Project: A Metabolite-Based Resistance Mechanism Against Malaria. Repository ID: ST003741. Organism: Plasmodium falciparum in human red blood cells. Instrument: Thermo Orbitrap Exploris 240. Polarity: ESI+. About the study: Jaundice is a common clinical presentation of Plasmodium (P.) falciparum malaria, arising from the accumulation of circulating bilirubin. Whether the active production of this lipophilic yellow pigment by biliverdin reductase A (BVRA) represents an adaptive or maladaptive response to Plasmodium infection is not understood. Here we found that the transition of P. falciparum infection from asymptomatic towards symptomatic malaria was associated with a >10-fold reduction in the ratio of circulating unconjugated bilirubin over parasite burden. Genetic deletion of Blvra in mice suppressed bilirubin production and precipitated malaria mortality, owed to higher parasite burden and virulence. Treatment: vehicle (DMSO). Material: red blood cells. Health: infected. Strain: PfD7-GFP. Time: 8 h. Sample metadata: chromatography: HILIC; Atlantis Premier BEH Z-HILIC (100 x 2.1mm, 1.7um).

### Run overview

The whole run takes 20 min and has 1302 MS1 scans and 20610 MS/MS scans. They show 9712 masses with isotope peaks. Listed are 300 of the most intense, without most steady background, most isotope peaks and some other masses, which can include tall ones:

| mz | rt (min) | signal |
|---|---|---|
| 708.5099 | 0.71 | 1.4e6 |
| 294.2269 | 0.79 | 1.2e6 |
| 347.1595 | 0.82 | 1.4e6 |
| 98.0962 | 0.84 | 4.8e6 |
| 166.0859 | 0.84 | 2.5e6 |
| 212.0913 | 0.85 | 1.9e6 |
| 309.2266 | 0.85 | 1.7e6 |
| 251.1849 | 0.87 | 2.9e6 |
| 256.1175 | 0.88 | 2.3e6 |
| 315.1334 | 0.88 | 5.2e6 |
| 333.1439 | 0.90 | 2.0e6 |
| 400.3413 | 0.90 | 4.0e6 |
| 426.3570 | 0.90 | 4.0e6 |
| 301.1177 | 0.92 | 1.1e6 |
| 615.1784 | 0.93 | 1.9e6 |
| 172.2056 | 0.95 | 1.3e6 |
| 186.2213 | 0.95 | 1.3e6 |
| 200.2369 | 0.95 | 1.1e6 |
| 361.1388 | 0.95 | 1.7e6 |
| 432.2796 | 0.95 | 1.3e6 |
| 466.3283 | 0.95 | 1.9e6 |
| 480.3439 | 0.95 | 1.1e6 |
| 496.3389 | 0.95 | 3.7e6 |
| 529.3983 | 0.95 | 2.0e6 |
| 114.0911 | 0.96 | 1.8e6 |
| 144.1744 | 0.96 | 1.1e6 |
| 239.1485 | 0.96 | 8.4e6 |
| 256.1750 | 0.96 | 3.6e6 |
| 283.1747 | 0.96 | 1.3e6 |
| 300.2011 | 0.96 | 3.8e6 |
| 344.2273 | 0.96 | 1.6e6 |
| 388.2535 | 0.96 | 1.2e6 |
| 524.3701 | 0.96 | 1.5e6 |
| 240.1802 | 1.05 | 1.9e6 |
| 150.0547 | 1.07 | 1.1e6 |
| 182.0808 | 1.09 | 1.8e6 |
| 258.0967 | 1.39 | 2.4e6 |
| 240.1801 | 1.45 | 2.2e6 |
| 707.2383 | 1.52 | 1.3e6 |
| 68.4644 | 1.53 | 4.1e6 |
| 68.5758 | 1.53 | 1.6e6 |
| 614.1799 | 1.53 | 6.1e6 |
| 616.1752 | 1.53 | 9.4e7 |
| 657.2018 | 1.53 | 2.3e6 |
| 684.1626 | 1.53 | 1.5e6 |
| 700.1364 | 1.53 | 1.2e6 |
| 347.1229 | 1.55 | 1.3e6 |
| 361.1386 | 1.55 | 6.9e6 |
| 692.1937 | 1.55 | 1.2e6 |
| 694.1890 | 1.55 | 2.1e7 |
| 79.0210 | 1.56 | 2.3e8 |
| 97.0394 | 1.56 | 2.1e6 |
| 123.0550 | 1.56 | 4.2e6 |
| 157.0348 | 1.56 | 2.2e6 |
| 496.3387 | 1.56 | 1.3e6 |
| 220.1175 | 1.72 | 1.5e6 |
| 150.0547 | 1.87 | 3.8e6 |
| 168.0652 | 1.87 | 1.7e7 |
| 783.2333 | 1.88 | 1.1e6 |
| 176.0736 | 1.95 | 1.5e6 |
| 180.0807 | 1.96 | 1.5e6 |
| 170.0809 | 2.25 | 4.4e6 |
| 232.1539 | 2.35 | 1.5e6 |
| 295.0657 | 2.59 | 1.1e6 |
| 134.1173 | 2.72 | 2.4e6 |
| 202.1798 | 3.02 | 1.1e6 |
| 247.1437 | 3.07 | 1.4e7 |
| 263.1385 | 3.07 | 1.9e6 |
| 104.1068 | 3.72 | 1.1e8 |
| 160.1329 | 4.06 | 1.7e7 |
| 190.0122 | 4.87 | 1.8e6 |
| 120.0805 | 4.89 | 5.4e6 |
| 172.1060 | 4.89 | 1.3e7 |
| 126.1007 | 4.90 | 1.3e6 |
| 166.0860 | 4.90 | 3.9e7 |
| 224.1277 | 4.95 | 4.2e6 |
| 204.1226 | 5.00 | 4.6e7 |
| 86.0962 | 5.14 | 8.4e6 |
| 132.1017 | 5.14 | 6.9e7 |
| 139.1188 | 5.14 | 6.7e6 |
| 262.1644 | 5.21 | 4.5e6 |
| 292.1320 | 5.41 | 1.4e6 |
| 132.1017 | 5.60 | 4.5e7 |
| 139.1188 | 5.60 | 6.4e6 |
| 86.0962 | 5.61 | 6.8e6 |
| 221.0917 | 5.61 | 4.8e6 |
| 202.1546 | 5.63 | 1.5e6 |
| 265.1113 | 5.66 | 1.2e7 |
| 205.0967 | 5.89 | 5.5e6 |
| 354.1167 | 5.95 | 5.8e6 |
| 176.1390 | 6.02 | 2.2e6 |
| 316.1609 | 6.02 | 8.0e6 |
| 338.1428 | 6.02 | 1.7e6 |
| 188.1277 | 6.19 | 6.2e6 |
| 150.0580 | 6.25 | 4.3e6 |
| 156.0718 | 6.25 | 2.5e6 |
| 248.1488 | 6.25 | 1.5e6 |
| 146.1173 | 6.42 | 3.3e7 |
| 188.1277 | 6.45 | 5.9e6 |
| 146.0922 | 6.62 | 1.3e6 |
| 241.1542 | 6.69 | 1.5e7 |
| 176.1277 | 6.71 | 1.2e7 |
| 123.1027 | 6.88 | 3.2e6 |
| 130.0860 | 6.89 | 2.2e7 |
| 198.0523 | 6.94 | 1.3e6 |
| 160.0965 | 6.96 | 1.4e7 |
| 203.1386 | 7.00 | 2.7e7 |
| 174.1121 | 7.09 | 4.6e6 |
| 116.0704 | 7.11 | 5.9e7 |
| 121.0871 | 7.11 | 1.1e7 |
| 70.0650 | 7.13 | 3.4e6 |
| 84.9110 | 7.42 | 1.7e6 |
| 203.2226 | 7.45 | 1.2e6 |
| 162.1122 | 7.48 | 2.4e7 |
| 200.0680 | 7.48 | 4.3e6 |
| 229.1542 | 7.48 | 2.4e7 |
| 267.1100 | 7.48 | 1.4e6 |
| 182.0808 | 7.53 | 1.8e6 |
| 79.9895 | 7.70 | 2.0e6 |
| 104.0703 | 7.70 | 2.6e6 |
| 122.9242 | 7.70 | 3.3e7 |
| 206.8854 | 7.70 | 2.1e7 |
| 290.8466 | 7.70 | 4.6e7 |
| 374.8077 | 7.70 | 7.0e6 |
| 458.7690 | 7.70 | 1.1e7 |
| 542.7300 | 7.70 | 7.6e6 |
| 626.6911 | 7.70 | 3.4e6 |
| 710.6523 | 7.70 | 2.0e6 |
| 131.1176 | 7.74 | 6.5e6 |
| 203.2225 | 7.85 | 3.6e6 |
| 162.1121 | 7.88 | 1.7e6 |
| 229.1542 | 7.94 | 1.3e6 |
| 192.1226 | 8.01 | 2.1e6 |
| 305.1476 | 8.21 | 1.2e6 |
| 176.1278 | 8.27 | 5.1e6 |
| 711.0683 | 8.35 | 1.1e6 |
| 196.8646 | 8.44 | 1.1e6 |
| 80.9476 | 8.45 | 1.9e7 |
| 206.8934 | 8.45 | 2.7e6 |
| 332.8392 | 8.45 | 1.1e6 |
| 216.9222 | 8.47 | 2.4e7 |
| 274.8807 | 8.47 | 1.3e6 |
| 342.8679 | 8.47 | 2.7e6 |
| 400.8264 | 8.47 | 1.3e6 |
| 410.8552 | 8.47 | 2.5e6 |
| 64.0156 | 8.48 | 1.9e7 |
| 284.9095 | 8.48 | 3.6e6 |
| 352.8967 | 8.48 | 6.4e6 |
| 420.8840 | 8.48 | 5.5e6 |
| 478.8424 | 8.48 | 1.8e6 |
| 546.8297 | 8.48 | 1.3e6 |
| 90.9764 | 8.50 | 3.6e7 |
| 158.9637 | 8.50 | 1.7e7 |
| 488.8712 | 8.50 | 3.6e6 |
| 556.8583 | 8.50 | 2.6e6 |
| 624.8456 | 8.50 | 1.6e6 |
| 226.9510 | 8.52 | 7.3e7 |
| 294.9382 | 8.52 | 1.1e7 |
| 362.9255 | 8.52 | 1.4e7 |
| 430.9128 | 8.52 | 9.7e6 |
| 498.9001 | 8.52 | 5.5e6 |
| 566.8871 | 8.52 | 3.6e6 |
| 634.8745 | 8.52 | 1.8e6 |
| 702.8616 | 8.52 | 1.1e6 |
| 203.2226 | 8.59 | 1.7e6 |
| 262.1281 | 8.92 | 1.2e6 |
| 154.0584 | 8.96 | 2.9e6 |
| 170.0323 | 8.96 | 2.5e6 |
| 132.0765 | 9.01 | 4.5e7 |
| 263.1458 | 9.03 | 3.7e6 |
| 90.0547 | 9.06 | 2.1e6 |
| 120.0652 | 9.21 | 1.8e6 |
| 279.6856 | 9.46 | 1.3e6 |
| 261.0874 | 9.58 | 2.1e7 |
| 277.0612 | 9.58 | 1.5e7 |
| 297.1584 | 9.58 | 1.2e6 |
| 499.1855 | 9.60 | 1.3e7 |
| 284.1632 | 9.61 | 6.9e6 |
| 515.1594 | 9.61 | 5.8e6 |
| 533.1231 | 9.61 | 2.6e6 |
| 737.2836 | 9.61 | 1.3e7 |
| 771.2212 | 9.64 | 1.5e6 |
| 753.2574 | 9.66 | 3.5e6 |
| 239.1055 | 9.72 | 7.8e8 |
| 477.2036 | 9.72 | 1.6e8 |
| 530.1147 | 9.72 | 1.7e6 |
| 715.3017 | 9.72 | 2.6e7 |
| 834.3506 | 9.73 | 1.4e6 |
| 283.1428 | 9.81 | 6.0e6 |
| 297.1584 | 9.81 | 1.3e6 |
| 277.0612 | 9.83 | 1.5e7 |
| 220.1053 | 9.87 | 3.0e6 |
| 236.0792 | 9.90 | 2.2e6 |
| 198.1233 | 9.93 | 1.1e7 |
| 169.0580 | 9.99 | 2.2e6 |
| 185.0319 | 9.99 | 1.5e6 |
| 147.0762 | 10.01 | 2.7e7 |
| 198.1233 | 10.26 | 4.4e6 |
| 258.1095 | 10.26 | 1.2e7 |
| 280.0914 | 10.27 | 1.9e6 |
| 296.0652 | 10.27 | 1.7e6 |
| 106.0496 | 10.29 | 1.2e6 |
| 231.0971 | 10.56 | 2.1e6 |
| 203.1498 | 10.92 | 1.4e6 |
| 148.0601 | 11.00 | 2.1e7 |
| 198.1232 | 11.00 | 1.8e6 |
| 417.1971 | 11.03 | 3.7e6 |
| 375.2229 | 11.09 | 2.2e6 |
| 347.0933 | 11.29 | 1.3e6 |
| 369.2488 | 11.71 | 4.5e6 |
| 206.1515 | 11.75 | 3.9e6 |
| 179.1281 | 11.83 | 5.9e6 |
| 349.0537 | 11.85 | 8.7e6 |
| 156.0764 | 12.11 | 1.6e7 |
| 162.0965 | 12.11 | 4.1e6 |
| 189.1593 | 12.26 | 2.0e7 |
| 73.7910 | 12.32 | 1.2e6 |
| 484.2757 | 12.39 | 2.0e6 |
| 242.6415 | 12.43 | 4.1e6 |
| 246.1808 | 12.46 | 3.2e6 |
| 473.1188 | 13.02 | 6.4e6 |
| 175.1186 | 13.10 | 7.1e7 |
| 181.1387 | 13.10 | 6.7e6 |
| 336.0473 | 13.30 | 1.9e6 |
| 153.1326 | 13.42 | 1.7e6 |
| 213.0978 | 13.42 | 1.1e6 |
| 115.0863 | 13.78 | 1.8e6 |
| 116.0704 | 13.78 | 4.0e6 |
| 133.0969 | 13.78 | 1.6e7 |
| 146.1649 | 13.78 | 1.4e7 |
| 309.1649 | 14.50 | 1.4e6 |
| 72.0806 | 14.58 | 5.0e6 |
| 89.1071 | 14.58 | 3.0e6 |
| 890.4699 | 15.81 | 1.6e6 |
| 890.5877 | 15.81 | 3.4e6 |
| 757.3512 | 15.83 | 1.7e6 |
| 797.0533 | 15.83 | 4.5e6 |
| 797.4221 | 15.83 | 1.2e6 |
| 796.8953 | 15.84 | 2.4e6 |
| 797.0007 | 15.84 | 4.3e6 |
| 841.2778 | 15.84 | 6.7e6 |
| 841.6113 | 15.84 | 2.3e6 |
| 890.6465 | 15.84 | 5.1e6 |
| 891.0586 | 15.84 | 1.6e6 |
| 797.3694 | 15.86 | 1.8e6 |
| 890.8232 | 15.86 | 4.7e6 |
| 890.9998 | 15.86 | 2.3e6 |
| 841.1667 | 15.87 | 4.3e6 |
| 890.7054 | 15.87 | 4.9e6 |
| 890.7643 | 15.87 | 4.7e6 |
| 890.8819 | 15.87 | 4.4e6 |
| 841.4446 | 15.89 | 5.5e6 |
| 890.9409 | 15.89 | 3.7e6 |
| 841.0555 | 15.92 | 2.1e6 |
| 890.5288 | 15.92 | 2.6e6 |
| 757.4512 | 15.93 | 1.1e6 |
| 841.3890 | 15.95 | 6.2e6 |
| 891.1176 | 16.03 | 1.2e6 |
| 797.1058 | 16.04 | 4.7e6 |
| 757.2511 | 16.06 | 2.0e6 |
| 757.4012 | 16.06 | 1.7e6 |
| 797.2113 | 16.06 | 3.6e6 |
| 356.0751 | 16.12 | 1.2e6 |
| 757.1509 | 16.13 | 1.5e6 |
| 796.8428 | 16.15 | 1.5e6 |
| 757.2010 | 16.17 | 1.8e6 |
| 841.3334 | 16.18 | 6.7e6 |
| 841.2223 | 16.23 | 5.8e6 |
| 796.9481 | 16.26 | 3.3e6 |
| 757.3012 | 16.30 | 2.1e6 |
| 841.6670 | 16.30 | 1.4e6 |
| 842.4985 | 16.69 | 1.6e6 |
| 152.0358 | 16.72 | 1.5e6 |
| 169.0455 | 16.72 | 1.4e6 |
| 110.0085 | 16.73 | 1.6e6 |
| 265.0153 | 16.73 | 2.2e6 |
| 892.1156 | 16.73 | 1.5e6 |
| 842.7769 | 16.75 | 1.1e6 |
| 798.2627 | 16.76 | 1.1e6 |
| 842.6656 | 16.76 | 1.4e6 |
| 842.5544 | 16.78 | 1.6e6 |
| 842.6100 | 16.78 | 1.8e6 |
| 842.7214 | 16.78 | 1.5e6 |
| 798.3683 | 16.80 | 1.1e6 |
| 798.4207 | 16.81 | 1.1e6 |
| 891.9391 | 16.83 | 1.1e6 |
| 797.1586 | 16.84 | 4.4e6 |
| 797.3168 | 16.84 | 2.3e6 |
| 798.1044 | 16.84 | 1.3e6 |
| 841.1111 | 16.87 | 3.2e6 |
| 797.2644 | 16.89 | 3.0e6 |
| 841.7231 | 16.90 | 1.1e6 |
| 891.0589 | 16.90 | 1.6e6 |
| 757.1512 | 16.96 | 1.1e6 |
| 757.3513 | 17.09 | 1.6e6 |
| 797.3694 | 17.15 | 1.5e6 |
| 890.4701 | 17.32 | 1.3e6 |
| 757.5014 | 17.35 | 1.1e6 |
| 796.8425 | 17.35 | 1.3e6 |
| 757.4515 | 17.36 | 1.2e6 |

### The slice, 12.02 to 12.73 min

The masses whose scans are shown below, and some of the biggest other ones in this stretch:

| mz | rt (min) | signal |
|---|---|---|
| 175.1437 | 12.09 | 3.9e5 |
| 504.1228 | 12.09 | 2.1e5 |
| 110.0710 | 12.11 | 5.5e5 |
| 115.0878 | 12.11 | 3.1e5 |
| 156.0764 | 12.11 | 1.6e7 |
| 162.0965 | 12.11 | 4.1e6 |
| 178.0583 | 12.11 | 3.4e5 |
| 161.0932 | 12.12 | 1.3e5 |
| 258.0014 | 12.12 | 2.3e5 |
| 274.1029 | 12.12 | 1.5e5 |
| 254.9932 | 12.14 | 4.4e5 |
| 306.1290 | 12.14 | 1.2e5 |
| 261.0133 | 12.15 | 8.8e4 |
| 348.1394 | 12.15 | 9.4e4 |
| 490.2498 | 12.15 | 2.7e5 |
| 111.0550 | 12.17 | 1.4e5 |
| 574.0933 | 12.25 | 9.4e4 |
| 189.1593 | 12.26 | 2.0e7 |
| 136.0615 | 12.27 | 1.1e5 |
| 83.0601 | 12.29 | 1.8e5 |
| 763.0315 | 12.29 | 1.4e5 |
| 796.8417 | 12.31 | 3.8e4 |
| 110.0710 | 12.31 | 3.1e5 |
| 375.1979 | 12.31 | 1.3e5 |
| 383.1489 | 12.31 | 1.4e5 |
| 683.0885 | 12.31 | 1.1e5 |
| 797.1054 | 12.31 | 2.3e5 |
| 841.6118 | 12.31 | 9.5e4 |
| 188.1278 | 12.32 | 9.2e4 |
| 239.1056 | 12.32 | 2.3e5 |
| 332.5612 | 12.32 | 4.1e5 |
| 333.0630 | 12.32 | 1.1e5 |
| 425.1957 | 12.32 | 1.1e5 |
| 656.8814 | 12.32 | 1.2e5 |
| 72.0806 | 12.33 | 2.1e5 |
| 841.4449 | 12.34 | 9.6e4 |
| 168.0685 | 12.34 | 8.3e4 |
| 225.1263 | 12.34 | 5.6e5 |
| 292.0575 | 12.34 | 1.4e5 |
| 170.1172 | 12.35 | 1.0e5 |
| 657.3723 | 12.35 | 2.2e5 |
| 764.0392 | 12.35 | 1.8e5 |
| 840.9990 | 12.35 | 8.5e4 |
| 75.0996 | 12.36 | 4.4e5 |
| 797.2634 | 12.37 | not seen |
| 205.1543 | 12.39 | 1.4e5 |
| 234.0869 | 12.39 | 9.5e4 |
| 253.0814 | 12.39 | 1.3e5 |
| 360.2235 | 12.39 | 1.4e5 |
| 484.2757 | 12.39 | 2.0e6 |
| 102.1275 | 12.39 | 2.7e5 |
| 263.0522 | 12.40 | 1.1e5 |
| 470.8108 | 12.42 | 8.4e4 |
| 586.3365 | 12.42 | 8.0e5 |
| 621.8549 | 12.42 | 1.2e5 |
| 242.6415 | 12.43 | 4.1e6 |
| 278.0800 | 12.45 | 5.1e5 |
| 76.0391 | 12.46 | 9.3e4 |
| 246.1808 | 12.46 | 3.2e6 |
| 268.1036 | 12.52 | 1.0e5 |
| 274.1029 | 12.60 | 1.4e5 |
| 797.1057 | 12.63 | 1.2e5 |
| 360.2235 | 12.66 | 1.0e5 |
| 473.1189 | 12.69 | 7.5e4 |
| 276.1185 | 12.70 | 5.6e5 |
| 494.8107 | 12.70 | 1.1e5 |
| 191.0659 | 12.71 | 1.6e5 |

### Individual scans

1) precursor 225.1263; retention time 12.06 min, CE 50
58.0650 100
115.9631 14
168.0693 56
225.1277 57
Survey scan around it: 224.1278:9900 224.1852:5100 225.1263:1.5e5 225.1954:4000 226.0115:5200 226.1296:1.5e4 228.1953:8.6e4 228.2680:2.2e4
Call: Ion C8H21N2O3S+, likely [M+H]+ of C8H20N2O3S; structure open. Confidence 0.72.
Peak assignments: 225.1277 C8H21N2O3S+ (precursor); 168.0693 C5H14NO3S+; 58.0650 C3H8N+

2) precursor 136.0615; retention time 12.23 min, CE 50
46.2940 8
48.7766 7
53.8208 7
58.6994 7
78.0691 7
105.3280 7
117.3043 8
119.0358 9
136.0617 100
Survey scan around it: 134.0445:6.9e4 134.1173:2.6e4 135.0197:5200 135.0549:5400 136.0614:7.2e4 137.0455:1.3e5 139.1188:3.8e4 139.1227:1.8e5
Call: Ion formula C5H6N5+; adduct and structure open. A better scan would help confirm this.

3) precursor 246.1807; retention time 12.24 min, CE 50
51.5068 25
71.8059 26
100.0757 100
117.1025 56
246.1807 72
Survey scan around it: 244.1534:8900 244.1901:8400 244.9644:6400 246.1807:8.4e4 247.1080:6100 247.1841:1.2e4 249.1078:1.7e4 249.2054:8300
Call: Ion formula C11H24N3O3+; adduct and structure open. Confidence 0.95.
Peak assignments: 246.1807 C11H24N3O3+ (precursor); 117.1025 C5H13N2O+; 100.0757 C5H10NO+

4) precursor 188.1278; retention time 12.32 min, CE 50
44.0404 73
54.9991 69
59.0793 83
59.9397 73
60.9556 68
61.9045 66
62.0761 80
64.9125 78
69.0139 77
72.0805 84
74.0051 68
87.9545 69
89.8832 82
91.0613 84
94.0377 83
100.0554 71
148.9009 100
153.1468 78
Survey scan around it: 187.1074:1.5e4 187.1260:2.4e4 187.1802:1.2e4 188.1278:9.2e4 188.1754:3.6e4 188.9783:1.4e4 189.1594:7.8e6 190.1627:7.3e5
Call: Ion formula probably C9H18NO3+. A better scan would help confirm this. Much of the strong signal is not assigned to this ion.

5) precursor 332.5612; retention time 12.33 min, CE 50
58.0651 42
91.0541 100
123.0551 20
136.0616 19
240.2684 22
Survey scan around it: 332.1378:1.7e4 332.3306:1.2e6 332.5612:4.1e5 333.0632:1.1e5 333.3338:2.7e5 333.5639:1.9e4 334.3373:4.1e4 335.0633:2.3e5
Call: Low-mass fragments fit 123.0551 C6H7N2O+, 91.0541 C7H7+, 58.0651 C3H8N+. Commonly read as 91.0541 (benzyl or tropylium), though other structures fit. No formula scored well. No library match. The spectrum may be mixed.

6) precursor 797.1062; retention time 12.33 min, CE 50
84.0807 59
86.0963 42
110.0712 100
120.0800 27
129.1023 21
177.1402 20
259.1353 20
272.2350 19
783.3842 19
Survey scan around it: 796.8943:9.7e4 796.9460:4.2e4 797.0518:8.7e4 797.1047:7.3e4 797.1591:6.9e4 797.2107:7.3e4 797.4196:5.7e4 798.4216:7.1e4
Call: Low-mass fragments fit 129.1023 C6H13N2O+, 110.0712 C5H8N3+, 86.0963 C5H12N+, 84.0807 C5H10N+. Commonly read as 110.0712 (histidine immonium), 86.0963 (leucine or isoleucine immonium), 84.0807 (lysine or pipecolate immonium), though other structures fit. No formula scored well. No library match. The spectrum may be mixed.

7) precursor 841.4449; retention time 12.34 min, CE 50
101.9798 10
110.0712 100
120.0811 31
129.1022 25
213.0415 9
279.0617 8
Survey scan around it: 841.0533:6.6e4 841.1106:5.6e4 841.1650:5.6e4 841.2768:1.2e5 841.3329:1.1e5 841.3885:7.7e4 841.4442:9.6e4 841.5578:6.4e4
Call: Low-mass fragments fit 129.1022 C6H13N2O+, 120.0811 C8H10N+, 110.0712 C5H8N3+. Commonly read as 120.0811 (phenylalanine immonium), 110.0712 (histidine immonium), though other structures fit. No formula scored well. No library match. The spectrum may be mixed.

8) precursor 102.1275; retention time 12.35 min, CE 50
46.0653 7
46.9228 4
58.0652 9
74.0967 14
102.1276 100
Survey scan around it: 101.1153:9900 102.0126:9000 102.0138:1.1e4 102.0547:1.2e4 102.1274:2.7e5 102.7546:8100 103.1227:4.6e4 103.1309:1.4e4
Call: Likely Triethylamine, CCN(CC)CC (C6H15N, [M+H]+). Confidence 0.71. Likely class: Organonitrogen compounds.
Possible structures for C6H15N [M+H]+ (probability): Triethylamine, CCN(CC)CC, p=0.71; not listed, p=0.29
Peak assignments: 102.1276 C6H16N+ (precursor); 74.0967 C4H12N+; 58.0652 C3H8N+; 46.0653 C2H8N+

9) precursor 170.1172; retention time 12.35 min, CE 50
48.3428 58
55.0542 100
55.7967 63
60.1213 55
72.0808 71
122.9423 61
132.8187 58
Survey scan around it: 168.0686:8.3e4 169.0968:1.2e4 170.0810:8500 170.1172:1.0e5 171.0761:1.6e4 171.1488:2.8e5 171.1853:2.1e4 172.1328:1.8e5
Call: Ion C9H16NO2+, likely [M+H]+ of C9H15NO2; structure open. Much of the strong signal is not assigned to this ion.

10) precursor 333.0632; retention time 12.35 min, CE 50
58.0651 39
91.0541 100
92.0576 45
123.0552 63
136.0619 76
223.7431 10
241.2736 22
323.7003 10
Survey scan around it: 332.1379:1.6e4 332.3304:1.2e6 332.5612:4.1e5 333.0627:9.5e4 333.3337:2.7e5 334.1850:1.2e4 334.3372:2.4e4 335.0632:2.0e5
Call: Low-mass fragments fit 136.0619 C5H6N5+, 123.0552 C6H7N2O+, 91.0541 C7H7+, 58.0651 C3H8N+. Commonly read as 136.0619 (protonated adenine), 91.0541 (benzyl or tropylium), though other structures fit. No formula scored well. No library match. The spectrum may be mixed.

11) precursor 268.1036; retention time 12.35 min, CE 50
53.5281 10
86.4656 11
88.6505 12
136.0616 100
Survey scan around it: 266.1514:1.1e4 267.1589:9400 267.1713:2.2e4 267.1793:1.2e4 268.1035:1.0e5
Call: Ion formula C10H14N5O4+; adduct and structure open. A better scan would help confirm this. Confidence 0.94.
Possible structures for C10H13N5O4 [M+H]+ (probability): 2-(hydroxymethyl)-5-(2-imino-1H-purin-9-yl)oxolane-3,4-diol, N=c1nc2c(c[nH]1)ncn2C1OC(CO)C(O)C1O, p=0.12; Adenosine, Nc1ncnc2c1ncn2C1OC(CO)C(O)C1O, p=0.05; 2-(6-aminopurin-9-yl)oxane-3,4,5-triol, Nc1ncnc2c1ncn2C1OCC(O)C(O)C1O, p=0.03; not listed, p=0.80
Peak assignments: 136.0616 C5H6N5+

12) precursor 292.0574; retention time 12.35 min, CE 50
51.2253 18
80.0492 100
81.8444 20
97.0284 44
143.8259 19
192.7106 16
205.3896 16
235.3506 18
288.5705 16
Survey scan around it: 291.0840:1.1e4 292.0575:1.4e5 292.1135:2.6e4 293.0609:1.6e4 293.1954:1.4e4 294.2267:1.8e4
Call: Ion formula probably C10H15NO7P+. Confidence 0.51.
Possible structures for C10H15NO7P [M]+ (probability): O=P(O)(O)OCC1OC([n+]2ccccc2)C(O)C1O, p=0.10; not listed, p=0.90
Peak assignments: 97.0284 C5H5O2+; 80.0492 C5H6N+

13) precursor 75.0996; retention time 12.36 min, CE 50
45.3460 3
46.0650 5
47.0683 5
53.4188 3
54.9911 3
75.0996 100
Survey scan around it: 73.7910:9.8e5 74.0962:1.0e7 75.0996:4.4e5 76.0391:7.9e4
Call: Ion formula C4H12N+; adduct and structure open. What was isolated is the M+1 isotope of that ion.

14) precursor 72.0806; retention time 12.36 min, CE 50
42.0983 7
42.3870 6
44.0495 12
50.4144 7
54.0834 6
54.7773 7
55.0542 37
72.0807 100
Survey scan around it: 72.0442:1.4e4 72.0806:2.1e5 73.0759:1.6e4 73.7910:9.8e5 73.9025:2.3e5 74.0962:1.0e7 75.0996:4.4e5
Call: Ion C4H10N+, likely [M+H]+ of C4H9N; structure open. Confidence 0.84.
Possible structures for C4H9N [M+H]+ (probability): Pyrrolidine, C1CCNC1, p=0.18; not listed, p=0.82
Peak assignments: 72.0807 C4H10N+ (precursor); 55.0542 C4H7+; 44.0495 C2H6N+

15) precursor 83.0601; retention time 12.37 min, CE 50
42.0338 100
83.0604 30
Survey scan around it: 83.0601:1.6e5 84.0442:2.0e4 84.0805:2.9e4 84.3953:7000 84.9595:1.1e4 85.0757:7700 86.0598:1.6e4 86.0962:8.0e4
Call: Ion formula C4H7N2+; adduct and structure open. A better scan would help confirm this. Confidence 0.98.
Peak assignments: 83.0604 C4H7N2+ (precursor); 42.0338 C2H4N+

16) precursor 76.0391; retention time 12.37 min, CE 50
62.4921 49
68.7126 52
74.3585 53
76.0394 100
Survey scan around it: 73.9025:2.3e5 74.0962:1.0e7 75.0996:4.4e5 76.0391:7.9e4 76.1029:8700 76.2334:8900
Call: Ion formula probably C2H6NO2+. Possibly formed in the source. Much of the strong signal is not assigned to this ion.

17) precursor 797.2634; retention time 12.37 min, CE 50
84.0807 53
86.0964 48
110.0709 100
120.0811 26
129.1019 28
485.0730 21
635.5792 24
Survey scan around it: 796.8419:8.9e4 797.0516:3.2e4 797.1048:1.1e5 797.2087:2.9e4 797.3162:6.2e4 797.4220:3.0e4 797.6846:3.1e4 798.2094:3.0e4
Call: Low-mass fragments fit 129.1019 C6H13N2O+, 110.0709 C5H8N3+, 86.0964 C5H12N+, 84.0807 C5H10N+. Commonly read as 110.0709 (histidine immonium), 86.0964 (leucine or isoleucine immonium), 84.0807 (lysine or pipecolate immonium), though other structures fit. No formula scored well. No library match.

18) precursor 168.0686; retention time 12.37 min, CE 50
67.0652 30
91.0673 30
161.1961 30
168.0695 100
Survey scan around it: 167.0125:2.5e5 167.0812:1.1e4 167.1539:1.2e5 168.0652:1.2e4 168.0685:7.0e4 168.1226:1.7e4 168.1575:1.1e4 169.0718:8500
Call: This mass peaks at the same time as that of scan 1, whose fragments include this mass, so it may be a piece formed before the scan. Without that clue: Ion formula C5H14NO3S+; adduct and structure open. Possibly formed in the source.

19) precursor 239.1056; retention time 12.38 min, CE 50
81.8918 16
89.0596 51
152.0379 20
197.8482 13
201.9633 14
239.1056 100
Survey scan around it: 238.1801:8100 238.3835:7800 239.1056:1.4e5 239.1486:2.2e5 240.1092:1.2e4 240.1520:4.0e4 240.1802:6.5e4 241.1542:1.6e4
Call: Ion formula probably C8H19N2O4S+. Confidence 0.64. The spectrum may be mixed.
Possible structures for C8H18N2O4S [M+H]+ (probability): 4-(2-Hydroxyethyl)-1-piperazineethanesulfonic acid, O=S(=O)(O)CCN1CCN(CCO)CC1, p=0.37; not listed, p=0.63
Peak assignments: 239.1056 C8H19N2O4S+ (precursor); 152.0379 C4H10NO3S+; 89.0596 C4H9O2+

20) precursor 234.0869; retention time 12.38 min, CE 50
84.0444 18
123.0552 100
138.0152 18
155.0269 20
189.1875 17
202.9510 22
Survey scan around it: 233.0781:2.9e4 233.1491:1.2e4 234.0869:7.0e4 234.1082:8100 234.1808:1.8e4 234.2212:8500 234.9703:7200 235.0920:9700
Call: Ion formula probably C11H12N3O3+. A better scan would help confirm this. Confidence 0.70.
Peak assignments: 123.0552 C6H7N2O+; 84.0444 C4H6NO+

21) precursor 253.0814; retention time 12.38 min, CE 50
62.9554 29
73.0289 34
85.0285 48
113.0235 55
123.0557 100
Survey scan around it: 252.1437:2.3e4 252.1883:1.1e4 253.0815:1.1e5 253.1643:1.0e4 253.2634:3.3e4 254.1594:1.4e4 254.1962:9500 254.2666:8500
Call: Ion C11H13N2O5+, likely [M+H]+ of C11H12N2O5; structure open. Confidence 0.78.
Peak assignments: 123.0557 C6H7N2O+; 113.0235 C5H5O3+; 85.0285 C4H5O2+; 73.0289 C3H5O2+

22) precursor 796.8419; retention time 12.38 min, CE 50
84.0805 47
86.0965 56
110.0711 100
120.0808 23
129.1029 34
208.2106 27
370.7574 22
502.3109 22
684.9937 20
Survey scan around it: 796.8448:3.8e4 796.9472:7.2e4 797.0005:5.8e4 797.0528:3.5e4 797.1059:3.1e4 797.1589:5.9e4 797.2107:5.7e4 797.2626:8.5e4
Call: Low-mass fragments fit 120.0808 C8H10N+, 110.0711 C5H8N3+, 86.0965 C5H12N+, 84.0805 C5H10N+. Commonly read as 120.0808 (phenylalanine immonium), 110.0711 (histidine immonium), 86.0965 (leucine or isoleucine immonium), though other structures fit. No formula scored well. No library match. The spectrum may be mixed.

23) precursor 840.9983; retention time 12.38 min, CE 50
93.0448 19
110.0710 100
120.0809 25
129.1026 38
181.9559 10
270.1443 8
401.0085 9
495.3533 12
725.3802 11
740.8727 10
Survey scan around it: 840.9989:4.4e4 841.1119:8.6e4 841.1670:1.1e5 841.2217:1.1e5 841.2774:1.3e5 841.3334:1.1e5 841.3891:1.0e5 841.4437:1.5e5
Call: Low-mass fragments fit 120.0809 C8H10N+, 110.0710 C5H8N3+, 93.0448 C5H5N2+. Commonly read as 120.0809 (phenylalanine immonium), 110.0710 (histidine immonium), though other structures fit. No formula scored well. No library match. The spectrum may be mixed.

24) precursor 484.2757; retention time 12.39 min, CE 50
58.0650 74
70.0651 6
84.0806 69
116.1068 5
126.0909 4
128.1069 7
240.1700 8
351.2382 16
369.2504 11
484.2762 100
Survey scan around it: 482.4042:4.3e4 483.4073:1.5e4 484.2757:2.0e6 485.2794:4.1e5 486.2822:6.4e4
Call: Low-mass fragments fit 128.1069 C7H14NO+, 126.0909 C7H12NO+, 116.1068 C6H14NO+, 84.0806 C5H10N+, 70.0651 C4H8N+, 58.0650 C3H8N+. Commonly read as 84.0806 (lysine or pipecolate immonium), though other structures fit. Formula candidates: C21H42NO11+ 0.15. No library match.

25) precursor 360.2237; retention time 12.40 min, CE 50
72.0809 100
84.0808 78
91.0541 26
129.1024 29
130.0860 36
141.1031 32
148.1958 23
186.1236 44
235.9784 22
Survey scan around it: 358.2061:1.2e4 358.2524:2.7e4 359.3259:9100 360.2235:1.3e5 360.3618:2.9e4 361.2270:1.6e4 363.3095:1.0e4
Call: Ion C15H30N5O5+, likely [M+H]+ of C15H29N5O5; structure open. Confidence 0.72.
Peak assignments: 186.1236 C8H16N3O2+; 130.0860 C6H12NO2+; 129.1024 C6H13N2O+; 91.0541 C7H7+; 84.0808 C5H10N+; 72.0809 C4H10N+

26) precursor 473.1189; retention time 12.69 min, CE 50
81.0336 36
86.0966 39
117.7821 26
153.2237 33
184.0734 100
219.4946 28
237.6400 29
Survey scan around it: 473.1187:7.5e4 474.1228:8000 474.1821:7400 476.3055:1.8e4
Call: Ion formula C14H27N4O10P2+; adduct and structure open. Confidence 0.94. Likely class: Organooxygen compounds. A better scan would help confirm this.
Peak assignments: 184.0734 C5H15NO4P+; 86.0966 C5H12N+; 81.0336 C5H5O+

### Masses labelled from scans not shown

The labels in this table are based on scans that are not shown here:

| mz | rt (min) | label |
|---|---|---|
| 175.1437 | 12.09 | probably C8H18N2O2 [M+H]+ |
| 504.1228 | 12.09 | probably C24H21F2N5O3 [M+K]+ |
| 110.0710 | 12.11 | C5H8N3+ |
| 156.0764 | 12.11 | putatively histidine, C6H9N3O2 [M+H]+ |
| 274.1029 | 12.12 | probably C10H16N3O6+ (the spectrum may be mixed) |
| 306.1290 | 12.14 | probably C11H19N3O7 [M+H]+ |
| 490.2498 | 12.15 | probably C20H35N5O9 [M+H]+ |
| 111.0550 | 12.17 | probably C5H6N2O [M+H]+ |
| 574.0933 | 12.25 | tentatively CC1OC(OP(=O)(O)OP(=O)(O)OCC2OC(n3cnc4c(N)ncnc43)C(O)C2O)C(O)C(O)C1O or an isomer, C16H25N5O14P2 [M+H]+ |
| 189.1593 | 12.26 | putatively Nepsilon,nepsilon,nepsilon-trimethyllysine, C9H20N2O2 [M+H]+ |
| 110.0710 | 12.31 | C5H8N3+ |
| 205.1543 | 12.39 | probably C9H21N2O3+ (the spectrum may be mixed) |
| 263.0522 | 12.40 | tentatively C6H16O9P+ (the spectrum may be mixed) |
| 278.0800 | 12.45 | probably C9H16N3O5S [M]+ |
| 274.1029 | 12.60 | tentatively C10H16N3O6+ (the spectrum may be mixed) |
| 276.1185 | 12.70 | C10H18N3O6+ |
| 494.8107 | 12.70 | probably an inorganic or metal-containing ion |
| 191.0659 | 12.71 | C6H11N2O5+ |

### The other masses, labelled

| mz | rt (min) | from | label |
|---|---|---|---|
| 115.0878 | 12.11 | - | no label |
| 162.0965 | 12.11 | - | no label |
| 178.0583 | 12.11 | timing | probably [M+Na]+ of the molecule that gives 156.0764 (putatively histidine) |
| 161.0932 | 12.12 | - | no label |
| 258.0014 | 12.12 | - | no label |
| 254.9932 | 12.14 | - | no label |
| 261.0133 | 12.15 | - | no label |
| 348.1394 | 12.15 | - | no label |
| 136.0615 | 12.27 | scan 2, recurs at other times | probably C5H6N5+ (perhaps background, or a peak's tail) |
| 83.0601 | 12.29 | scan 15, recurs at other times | probably C4H7N2+ (perhaps background, or a peak's tail) |
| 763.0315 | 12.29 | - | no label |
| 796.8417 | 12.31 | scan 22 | no label |
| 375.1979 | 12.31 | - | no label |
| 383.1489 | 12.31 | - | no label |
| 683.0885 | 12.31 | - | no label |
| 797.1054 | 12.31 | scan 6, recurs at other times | no label (perhaps background, or a peak's tail) |
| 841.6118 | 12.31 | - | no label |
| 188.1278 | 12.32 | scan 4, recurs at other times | tentatively C9H18NO3+ (the spectrum may be mixed) (perhaps background, or a peak's tail) |
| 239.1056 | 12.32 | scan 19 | tentatively C8H19N2O4S+ (the spectrum may be mixed) |
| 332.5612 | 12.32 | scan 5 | no label |
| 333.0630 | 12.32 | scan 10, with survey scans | probably an isotope peak of 332.5612 |
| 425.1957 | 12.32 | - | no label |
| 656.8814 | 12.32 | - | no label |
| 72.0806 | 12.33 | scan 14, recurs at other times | probably C4H9N [M+H]+ (perhaps background, or a peak's tail) |
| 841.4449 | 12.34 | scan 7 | no label |
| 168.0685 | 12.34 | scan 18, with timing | C5H14NO3S+, probably an in-source fragment of the molecule that gives 225.1263 (C8H20N2O3S) |
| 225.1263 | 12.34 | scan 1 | probably C8H20N2O3S [M+H]+ |
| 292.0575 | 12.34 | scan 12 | tentatively C10H15NO7P+ |
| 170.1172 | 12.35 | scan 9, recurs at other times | probably C9H15NO2 [M+H]+ (the spectrum may be mixed) (perhaps background, or a peak's tail) |
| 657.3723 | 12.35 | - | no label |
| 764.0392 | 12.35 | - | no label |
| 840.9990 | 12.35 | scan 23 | no label |
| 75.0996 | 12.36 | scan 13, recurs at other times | perhaps an isotope peak of C4H12N+ (perhaps background, or a peak's tail) |
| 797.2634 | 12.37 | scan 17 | no label |
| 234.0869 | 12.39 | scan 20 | tentatively C11H12N3O3+ |
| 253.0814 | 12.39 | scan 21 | probably C11H12N2O5 [M+H]+ |
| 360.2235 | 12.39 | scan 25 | probably C15H29N5O5 [M+H]+ |
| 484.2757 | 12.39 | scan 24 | no label |
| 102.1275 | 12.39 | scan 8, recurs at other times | likely Triethylamine, C6H15N [M+H]+, usually a lab contaminant (perhaps background, or a peak's tail) |
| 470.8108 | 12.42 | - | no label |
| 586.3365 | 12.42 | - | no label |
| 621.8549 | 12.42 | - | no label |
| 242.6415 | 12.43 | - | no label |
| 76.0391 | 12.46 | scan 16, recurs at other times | tentatively C2H6NO2+ (the spectrum may be mixed) (perhaps background, or a peak's tail) |
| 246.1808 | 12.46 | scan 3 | C11H24N3O3+ |
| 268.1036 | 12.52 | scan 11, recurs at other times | probably C10H14N5O4+ (perhaps background, or a peak's tail) |
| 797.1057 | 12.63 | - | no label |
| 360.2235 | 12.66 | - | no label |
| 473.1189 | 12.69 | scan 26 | probably C14H27N4O10P2+ |

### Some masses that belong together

- At 12.11 min, 2 masses probably come from one molecule, putatively histidine (C6H9N3O2): 156.0764 [M+H]+ and 178.0583 [M+Na]+.
- At 12.34 min, 2 masses probably come from one molecule, C8H20N2O3S: 225.1263 [M+H]+ and 168.0685 fragment.